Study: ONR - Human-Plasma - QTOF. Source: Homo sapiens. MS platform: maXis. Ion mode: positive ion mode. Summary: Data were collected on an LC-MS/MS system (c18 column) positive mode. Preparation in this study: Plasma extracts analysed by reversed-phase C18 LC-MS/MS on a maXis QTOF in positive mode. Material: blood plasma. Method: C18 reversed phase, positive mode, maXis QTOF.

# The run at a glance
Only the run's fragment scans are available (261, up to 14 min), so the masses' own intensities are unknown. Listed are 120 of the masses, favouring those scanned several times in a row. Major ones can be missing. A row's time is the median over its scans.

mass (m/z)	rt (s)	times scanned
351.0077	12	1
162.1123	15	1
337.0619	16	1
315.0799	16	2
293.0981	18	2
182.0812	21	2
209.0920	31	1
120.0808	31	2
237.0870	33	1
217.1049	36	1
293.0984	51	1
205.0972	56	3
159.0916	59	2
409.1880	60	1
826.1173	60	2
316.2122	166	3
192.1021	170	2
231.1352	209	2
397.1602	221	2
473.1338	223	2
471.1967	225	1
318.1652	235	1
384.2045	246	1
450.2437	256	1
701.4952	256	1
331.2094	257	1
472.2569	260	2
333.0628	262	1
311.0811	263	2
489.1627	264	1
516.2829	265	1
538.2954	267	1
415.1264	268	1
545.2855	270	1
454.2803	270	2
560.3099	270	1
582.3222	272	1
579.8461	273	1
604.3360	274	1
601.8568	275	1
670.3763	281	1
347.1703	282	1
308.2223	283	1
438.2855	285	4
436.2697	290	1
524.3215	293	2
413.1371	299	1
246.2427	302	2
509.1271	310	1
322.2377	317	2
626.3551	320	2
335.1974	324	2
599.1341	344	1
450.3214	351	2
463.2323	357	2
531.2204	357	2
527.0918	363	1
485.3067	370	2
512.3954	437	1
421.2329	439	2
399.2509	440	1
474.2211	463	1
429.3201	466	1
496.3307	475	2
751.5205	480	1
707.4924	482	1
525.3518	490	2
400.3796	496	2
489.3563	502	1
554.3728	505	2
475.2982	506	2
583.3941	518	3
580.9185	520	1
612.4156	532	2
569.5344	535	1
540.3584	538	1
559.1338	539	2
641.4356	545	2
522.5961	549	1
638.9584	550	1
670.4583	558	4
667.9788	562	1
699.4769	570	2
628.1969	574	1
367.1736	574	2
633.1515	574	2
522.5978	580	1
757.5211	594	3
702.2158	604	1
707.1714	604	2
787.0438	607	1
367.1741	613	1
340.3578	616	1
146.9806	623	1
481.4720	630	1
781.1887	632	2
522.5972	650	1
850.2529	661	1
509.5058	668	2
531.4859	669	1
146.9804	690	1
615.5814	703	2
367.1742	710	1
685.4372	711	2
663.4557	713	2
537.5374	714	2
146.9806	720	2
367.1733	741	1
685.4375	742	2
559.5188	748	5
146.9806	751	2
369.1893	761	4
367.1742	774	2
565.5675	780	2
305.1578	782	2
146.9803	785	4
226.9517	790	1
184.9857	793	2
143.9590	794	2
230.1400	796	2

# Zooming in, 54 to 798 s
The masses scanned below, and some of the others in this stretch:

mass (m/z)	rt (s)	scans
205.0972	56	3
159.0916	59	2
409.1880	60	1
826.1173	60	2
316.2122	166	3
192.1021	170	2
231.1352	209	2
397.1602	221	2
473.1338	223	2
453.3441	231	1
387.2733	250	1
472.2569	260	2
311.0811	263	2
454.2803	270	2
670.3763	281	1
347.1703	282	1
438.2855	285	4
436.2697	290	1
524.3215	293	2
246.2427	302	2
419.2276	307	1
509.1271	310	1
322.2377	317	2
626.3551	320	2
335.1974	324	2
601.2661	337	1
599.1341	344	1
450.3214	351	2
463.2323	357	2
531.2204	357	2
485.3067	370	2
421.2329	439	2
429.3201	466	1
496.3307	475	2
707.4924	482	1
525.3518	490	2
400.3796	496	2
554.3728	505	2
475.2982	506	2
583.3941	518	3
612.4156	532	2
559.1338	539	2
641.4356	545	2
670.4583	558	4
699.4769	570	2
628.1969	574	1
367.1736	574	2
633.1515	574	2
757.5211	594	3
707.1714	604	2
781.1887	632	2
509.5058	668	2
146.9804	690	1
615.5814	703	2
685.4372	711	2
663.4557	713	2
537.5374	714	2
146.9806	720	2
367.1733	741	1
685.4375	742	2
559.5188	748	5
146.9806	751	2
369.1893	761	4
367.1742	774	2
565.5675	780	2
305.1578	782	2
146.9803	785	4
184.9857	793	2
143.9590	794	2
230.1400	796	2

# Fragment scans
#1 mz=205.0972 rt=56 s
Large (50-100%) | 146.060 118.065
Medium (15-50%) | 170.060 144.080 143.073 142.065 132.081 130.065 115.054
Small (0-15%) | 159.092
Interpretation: C11H12N2O2, seen as [M+H]+. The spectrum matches Tryptophan, NC(Cc1c[nH]c2ccccc12)C(=O)O (MSI level 2).
Assigned peaks:
115.054 C9H7+ (loss of C2H6N2O2)
118.065 C8H8N+ from *c1c[nH]c2ccccc12
130.065 C9H8N+ indolylmethyl (quinolinium)
132.081 C9H10N+ from *Cc1c[nH]c2ccccc12
142.065 C10H8N+ (loss of CH5NO2)
143.073 C10H9N+•
144.080 C10H10N+ (loss of CH3NO2)
146.060 C9H8NO+ (loss of C2H5NO)
159.092 C10H11N2+ tryptophan immonium
170.060 C11H8NO+ (loss of H2O + NH3)

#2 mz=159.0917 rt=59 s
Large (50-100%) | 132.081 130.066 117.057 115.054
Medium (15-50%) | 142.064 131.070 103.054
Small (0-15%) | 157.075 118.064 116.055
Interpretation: Likely formula C10H10N2 ([M+H]+, ion C10H11N2+). Confidence 0.94.
Candidates for C10H10N2 [M+H]+, with the chance of each:
39% 1,2,3,4-tetrahydropyrrolo[2,3-b]indole, c1ccc2c3c([nH]c2c1)NCC3
10% 3-(aziridin-2-yl)-1H-indole, c1ccc2c(C3CN3)c[nH]c2c1
6% 2-(1H-indol-3-yl)ethanimine, N=CCc1c[nH]c2ccccc12
45% not listed
Assigned peaks:
103.054 C8H7+ (loss of C2H4N2)
115.054 C9H7+ (loss of CH4N2)
117.057 C8H7N+•
118.064 C8H8N+ (loss of C2H3N)
130.066 C9H8N+ (loss of CH3N)
132.081 C9H10N+ (loss of HCN)
142.064 C10H8N+ (loss of NH3)

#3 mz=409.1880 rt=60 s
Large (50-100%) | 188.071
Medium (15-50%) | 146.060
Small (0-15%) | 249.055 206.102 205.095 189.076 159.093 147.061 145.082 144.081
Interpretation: Elutes with scan 1, and together they fit one molecule, C11H12N2O2, as [M+H]+ there and [2M+H]+ here. The ion is then C22H25N4O4+.
Assigned peaks:
144.081 C10H10N+
146.060 C9H8NO+
188.071 C11H10NO2+

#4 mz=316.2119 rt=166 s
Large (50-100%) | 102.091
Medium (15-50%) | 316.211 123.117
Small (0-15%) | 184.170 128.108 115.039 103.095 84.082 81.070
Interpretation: Likely formula C16H29NO5 ([M+H]+, ion C16H30NO5+). Confidence 0.91. Class: Fatty Acyls.
Candidates for C16H29NO5 [M+H]+, with the chance of each:
11% COC(=O)CCC(=O)OCCN1C(C)(C)CC(O)CC1(C)C
3% CC1(C)CC(OC(=O)CCCC(=O)O)CC(C)(C)N1CCO (in silico)
3% COC(=O)CCC(=O)OC1CC(C)(C)N(CCO)C(C)(C)C1 (in silico)
83% not listed
Assigned peaks:
81.070 C6H9+
102.091 C5H12NO+
115.039 C5H7O3+
123.117 C9H15+ (loss of C7H15NO5)
128.108 C7H14NO+ (loss of C9H16O4)
316.211 precursor

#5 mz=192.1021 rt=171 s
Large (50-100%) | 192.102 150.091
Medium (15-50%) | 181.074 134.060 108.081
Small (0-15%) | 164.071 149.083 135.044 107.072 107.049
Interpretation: The ion is C11H14NO2+. Confidence 1.00. Class: Pyridines and derivatives.
Assigned peaks:
107.049 C7H7O+ (loss of C4H7NO)
107.072 C7H9N+•
108.081 C7H10N+ (loss of C4H4O2)
134.060 C8H8NO+ (loss of C3H6O)
135.044 C8H7O2+ (loss of C3H7N)
149.083 C9H11NO+•
150.091 C9H12NO+ (loss of C2H2O)
164.071 C9H10NO2+ (loss of C2H4)
192.102 precursor

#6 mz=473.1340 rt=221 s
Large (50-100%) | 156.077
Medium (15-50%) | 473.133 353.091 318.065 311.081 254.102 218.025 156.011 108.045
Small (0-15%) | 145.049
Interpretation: Likely formula C18H24N4O9S ([M+H]+, ion C18H25N4O9S+). Confidence 0.99. Class: Benzene and substituted derivatives.
Candidates for C18H24N4O9S [M+H]+, with the chance of each:
18% COc1cc(NS(=O)(=O)c2ccc(NC3OC(CO)C(O)C(O)C3O)cc2)nc(OC)n1 (in silico)
82% not listed
Assigned peaks:
108.045 C6H6NO+
145.049 C6H9O4+
156.011 C6H6NO2S+
156.077 C6H10N3O2+
254.102 C12H16NO5+
311.081 C12H15N4O4S+ (loss of C6H10O5)
318.065 C12H16NO7S+ (loss of C6H9N3O2)
473.133 precursor

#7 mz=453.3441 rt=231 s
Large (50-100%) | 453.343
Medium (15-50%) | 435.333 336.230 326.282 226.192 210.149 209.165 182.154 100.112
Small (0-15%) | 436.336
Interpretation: The ion is C24H45N4O4+. Confidence 1.00. Class: Lactams.
Assigned peaks:
100.112 C6H14N+
182.154 C11H20NO+
209.165 C12H21N2O+
210.149 C12H20NO2+
226.192 C12H24N3O+
435.333 C24H43N4O3+ (loss of H2O)
453.343 precursor

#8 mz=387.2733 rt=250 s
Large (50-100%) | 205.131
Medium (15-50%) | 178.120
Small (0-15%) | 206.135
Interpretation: The ion is C20H36N4NaO2+. Confidence 0.98.
Assigned peaks:
178.120 C9H17NNaO+
205.131 C10H18N2NaO+ (loss of C10H18N2O)

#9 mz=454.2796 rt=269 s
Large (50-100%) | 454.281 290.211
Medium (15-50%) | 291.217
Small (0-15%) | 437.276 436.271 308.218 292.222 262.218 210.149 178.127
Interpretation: The ion is C24H40NO7+. Confidence 0.97.
Assigned peaks:
290.211 C18H28NO2+ (loss of C6H12O5)
436.271 C24H38NO6+ (loss of H2O)
454.281 precursor

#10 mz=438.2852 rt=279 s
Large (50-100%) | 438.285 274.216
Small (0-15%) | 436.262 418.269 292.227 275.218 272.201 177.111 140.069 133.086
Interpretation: Best ion formula, uncertain: C24H40NO6+. Confidence 0.57.
Assigned peaks:
272.201 C18H26NO+ (loss of C6H14O5)
274.216 C18H28NO+ (loss of C6H12O5)
292.227 C18H30NO2+ (loss of C6H10O4)
438.285 precursor

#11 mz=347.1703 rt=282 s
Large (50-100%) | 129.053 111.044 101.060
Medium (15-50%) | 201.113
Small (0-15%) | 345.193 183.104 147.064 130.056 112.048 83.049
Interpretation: Likely formula C16H26O8 ([M+H]+, ion C16H27O8+). Confidence 0.90.
Candidates for C16H26O8 [M+H]+, with the chance of each:
46% 6-[4-(5-carboxypentanoyloxy)butoxy]-6-oxohexanoic acid, O=C(O)CCCCC(=O)OCCCCOC(=O)CCCCC(=O)O
15% 6-[3-(5-carboxypentanoyloxy)butoxy]-6-oxohexanoic acid, CC(CCOC(=O)CCCCC(=O)O)OC(=O)CCCCC(=O)O
5% CC(COC(=O)CCCCC(=O)O)COC(=O)CCCCC(=O)O
34% not listed
Assigned peaks:
83.049 C5H7O+
101.060 C5H9O2+
111.044 C6H7O2+
147.064 C6H11O4+
201.113 C10H17O4+ (loss of C6H10O4)

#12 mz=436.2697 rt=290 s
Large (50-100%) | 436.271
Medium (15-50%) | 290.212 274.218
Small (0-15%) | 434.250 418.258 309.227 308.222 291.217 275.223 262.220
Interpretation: The ion is C24H38NO6+. Confidence 0.99.
Assigned peaks:
290.212 C18H28NO2+ (loss of C6H10O4)
308.222 C18H30NO3+ (loss of C6H8O3)
418.258 C24H36NO5+ (loss of H2O)
436.271 precursor

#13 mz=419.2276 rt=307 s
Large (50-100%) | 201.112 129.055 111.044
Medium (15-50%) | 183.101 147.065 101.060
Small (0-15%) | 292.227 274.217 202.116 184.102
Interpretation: Tentative: (AA-BD)2 linear (C20H34O9, [M+H]+), C(CCCOC(=O)CCCCC(=O)OCCCCO)OC(=O)CCCCC(=O)O, or a close isomer.
Assigned peaks:
101.060 C5H9O2+
111.044 C6H7O2+
129.055 C6H9O3+
147.065 C6H11O4+
183.101 C10H15O3+
201.112 C10H17O4+

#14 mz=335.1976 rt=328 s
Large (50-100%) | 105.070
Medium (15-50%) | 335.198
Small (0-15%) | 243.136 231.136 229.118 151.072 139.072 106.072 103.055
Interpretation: Likely formula C19H22N6 ([M+H]+, ion C19H23N6+). Confidence 0.98.
Candidates for C19H22N6 [M+H]+, with the chance of each:
5% 2-N,4-N-bis(2-phenylethyl)-1,3,5-triazine-2,4,6-triamine, Nc1nc(NCCc2ccccc2)nc(NCCc2ccccc2)n1
5% Cc1ccccc1CNc1nc(N)nc(NCc2ccccc2C)n1 (in silico)
3% Cc1ccc(CNc2nc(N)nc(NCc3ccc(C)cc3)n2)cc1 (in silico)
87% not listed
Assigned peaks:
105.070 C8H9+
335.198 precursor

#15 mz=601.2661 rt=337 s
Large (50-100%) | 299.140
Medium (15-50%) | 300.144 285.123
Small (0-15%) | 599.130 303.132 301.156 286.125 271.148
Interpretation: The ion is C33H37N4O7+. Confidence 0.95. Class: Tetrapyrroles and derivatives.
Assigned peaks:
285.123 C16H17N2O3+
299.140 C17H19N2O3+

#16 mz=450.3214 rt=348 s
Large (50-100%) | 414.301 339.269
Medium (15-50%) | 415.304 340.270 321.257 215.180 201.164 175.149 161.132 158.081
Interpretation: Level 3: C26H43NO5 | [M+H]+ | Glycoursodeoxycholic acid or isomer | CC(CCC(=O)NCC(=O)O)C1CCC2C3C(O)CC4CC(O)CCC4(C)C3CCC12C The isomer glycodeoxycholic acid (CC(CCC(=O)NCC(=O)O)C1CCC2C3CCC4CC(O)CCC4(C)C3CC(O)C12C) fits about as well. Compound class: Steroids and steroid derivatives.
Assigned peaks:
158.081 C7H12NO3+
161.132 C12H17+
175.149 C13H19+
201.164 C15H21+
215.180 C16H23+
321.257 C24H33+
339.269 C24H35O+
414.301 C26H40NO3+ (loss of 2 H2O)

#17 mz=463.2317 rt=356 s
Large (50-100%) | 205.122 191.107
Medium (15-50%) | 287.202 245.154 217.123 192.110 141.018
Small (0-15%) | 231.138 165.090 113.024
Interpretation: The ion is C25H35O8+. Confidence 0.98.
Assigned peaks:
113.024 C5H5O3+
141.018 C6H5O4+
165.090 C10H13O2+
191.107 C12H15O2+
205.122 C13H17O2+
217.123 C14H17O2+
231.138 C15H19O2+
245.154 C16H21O2+
287.202 C19H27O2+ (loss of C6H8O6)

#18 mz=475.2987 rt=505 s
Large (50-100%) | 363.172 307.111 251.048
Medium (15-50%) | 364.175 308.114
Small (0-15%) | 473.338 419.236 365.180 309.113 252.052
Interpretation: Likely formula C28H43O4P ([M+H]+, ion C28H44O4P+). Confidence 0.90. Class: Organic phosphoric acids and derivatives.
Assigned peaks:
251.048 C12H12O4P+
363.172 C20H28O4P+ (loss of C8H16)

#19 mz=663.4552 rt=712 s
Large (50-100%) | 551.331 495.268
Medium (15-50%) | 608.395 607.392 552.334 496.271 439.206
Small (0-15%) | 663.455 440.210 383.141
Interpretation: Level 2: Tris(2,4-di-tert-butylphenyl)phosphate | C42H63O4P | [M+H]+ | CC(C)(C)c1ccc(OP(=O)(Oc2ccc(C(C)(C)C)cc2C(C)(C)C)Oc2ccc(C(C)(C)C)cc2C(C)(C)C)c(C(C)(C)C)c1. Compound class: Organic acids and derivatives / Organic phosphoric acids and derivatives.
Assigned peaks:
383.141 C22H24O4P+
551.331 C34H48O4P+ (loss of C8H16)
607.392 C38H56O4P+ (loss of C4H8)
663.455 precursor

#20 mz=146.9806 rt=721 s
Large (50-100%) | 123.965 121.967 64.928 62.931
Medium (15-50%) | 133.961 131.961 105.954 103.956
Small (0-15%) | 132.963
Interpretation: Likely inorganic or metal-containing ion. Confidence 0.80.

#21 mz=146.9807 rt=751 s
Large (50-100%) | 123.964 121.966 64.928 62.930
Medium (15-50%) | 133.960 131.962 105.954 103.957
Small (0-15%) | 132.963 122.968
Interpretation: Likely inorganic or metal-containing ion. Confidence 0.80.

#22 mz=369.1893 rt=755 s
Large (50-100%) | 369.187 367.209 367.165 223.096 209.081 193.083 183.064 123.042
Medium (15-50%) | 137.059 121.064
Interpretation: Best ion formula, uncertain: C17H30NaO7+. This scan alone may not settle the call.

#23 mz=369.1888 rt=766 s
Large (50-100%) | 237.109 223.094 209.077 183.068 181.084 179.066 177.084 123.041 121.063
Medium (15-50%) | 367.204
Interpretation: Best ion formula, uncertain: C17H30NaO7+. This scan alone may not settle the call.

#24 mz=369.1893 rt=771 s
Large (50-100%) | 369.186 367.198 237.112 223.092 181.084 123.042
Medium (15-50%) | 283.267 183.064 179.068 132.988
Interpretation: Likely formula C17H30O7 ([M+Na]+, ion C17H30NaO7+). This scan alone may not settle the call. Confidence 0.72.
Assigned peaks:
123.042 C5H8NaO2+
179.068 C8H12NaO3+ (loss of C9H18O4)
181.084 C8H14NaO3+ (loss of C9H16O4)
183.064 C7H12NaO4+ (loss of C10H18O3)
369.186 precursor

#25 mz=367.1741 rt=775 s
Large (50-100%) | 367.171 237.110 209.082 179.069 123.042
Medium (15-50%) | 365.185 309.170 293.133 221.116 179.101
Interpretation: Best ion formula, uncertain: C17H28NaO7+. This scan alone may not settle the call. Confidence 0.59.
Assigned peaks:
123.042 C5H8NaO2+
179.069 C8H12NaO3+ (loss of C9H16O4)
209.082 C11H13O4+
221.116 C11H18NaO3+ (loss of C6H10O4)
237.110 C11H18NaO4+ (loss of C6H10O3)
309.170 C17H25O5+
367.171 precursor

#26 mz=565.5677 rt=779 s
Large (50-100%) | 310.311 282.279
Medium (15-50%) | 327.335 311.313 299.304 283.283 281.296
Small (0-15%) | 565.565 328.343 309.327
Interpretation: Best ion formula, uncertain: C36H73N2O2+. The call may need more than this one scan. Confidence 0.82.
Candidates for C36H72N2O2 [M+H]+, with the chance of each:
11% N-[2-(hexadecanoylamino)ethyl]octadecanamide, CCCCCCCCCCCCCCCCCC(=O)NCCNC(=O)CCCCCCCCCCCCCCC
5% CCCCCCCCCCCCCCCC(=O)NCCN(CC)C(=O)CCCCCCCCCCCCCCC (in silico)
84% not listed
Assigned peaks:
281.296 C18H37N2+
282.279 C18H36NO+
299.304 C18H39N2O+
309.327 C20H41N2+
310.311 C20H40NO+
565.565 precursor

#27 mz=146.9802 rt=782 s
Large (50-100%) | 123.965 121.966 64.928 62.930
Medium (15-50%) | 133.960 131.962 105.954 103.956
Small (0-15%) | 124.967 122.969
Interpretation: Likely inorganic or metal-containing ion. Confidence 0.80.

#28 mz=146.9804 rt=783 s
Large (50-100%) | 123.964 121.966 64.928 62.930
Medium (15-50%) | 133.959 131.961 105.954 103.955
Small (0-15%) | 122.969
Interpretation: Likely inorganic or metal-containing ion. Confidence 0.80.

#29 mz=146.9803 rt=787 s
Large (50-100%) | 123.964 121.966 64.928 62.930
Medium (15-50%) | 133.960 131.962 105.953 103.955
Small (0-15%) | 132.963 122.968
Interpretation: Likely inorganic or metal-containing ion. Confidence 0.80.

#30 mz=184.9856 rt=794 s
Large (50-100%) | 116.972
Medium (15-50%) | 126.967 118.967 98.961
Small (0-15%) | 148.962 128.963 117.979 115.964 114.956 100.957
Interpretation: Likely inorganic or metal-containing ion. Confidence 0.80.

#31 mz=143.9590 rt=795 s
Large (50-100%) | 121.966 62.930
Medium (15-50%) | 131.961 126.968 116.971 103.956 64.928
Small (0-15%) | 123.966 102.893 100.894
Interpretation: Likely inorganic or metal-containing ion. Confidence 0.80.

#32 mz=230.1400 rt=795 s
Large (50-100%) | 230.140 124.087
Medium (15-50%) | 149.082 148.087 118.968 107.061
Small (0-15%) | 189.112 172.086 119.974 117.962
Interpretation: Best ion formula, uncertain: C12H16N5+. The call may need more than this one scan. Confidence 0.68.
Assigned peaks:
107.061 C6H7N2+ (loss of C6H9N3)
124.087 C6H10N3+ (loss of C6H6N2)
148.087 C8H10N3+ (loss of C4H6N2)
149.082 C7H9N4+ (loss of C5H7N)
230.140 precursor

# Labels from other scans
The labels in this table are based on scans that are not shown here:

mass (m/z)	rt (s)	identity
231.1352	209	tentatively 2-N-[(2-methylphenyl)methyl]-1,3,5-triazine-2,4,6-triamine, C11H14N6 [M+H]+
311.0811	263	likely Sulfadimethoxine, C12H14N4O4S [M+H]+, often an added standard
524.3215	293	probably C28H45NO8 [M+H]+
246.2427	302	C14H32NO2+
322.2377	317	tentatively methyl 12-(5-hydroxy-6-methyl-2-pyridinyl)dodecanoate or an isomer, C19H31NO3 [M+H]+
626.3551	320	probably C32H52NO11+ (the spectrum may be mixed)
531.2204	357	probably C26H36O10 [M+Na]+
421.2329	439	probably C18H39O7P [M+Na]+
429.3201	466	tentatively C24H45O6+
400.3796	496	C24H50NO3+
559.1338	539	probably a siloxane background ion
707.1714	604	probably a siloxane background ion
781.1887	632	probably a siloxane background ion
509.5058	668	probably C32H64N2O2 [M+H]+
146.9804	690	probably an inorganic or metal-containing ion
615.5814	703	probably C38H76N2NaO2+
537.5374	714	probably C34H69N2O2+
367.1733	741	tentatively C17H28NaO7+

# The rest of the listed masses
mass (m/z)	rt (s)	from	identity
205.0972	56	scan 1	putatively Tryptophan, C11H12N2O2 [M+H]+
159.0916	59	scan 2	probably C10H10N2 [M+H]+
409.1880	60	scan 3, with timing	probably [2M+H]+ of the molecule that gives 205.0972 (putatively Tryptophan)
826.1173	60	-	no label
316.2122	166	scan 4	probably C16H29NO5 [M+H]+
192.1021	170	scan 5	C11H14NO2+
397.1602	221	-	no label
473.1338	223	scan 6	probably C18H24N4O9S [M+H]+
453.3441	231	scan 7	C24H45N4O4+
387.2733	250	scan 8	C20H36N4NaO2+
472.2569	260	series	likely an ethoxylated polymer, in a series with steps of C2H4O
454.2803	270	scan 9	C24H40NO7+
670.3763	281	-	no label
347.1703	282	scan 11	probably C16H26O8 [M+H]+
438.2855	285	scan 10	tentatively C24H40NO6+
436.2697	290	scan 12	C24H38NO6+
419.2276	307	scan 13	tentatively (AA-BD)2 linear or an isomer, C20H34O9 [M+H]+, usually a lab contaminant
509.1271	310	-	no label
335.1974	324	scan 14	probably C19H22N6 [M+H]+
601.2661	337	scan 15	C33H37N4O7+
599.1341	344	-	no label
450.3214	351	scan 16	tentatively Glycoursodeoxycholic acid or an isomer, C26H43NO5 [M+H]+
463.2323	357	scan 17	C25H35O8+
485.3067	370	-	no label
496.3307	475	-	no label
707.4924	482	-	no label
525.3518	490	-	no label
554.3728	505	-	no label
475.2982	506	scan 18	probably C28H43O4P [M+H]+
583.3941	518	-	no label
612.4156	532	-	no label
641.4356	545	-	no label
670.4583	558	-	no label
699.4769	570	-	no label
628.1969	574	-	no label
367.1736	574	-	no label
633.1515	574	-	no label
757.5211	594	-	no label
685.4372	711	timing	probably [M+Na]+ of the molecule that gives 663.4557 (putatively Tris(2,4-di-tert-butylphenyl)phosphate), usually a lab contaminant
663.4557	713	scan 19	putatively Tris(2,4-di-tert-butylphenyl)phosphate, C42H63O4P [M+H]+, usually a lab contaminant
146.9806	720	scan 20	probably an inorganic or metal-containing ion
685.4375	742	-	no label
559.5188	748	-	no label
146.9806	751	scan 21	probably an inorganic or metal-containing ion
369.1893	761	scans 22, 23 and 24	probably C17H30O7 [M+Na]+
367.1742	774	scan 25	tentatively C17H28NaO7+
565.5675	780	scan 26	tentatively C36H73N2O2+
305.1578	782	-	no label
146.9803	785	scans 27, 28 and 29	probably an inorganic or metal-containing ion
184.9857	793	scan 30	probably an inorganic or metal-containing ion
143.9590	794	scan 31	probably an inorganic or metal-containing ion
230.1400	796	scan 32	tentatively C12H16N5+

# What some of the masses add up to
- At 56 s, 2 masses probably come from one molecule, putatively Tryptophan (C11H12N2O2): 205.0972 [M+H]+ and 409.1880 [2M+H]+.
- At 713 s, 2 masses probably come from one molecule, putatively Tris(2,4-di-tert-butylphenyl)phosphate (C42H63O4P), usually a lab contaminant: 663.4557 [M+H]+ and 685.4372 [M+Na]+.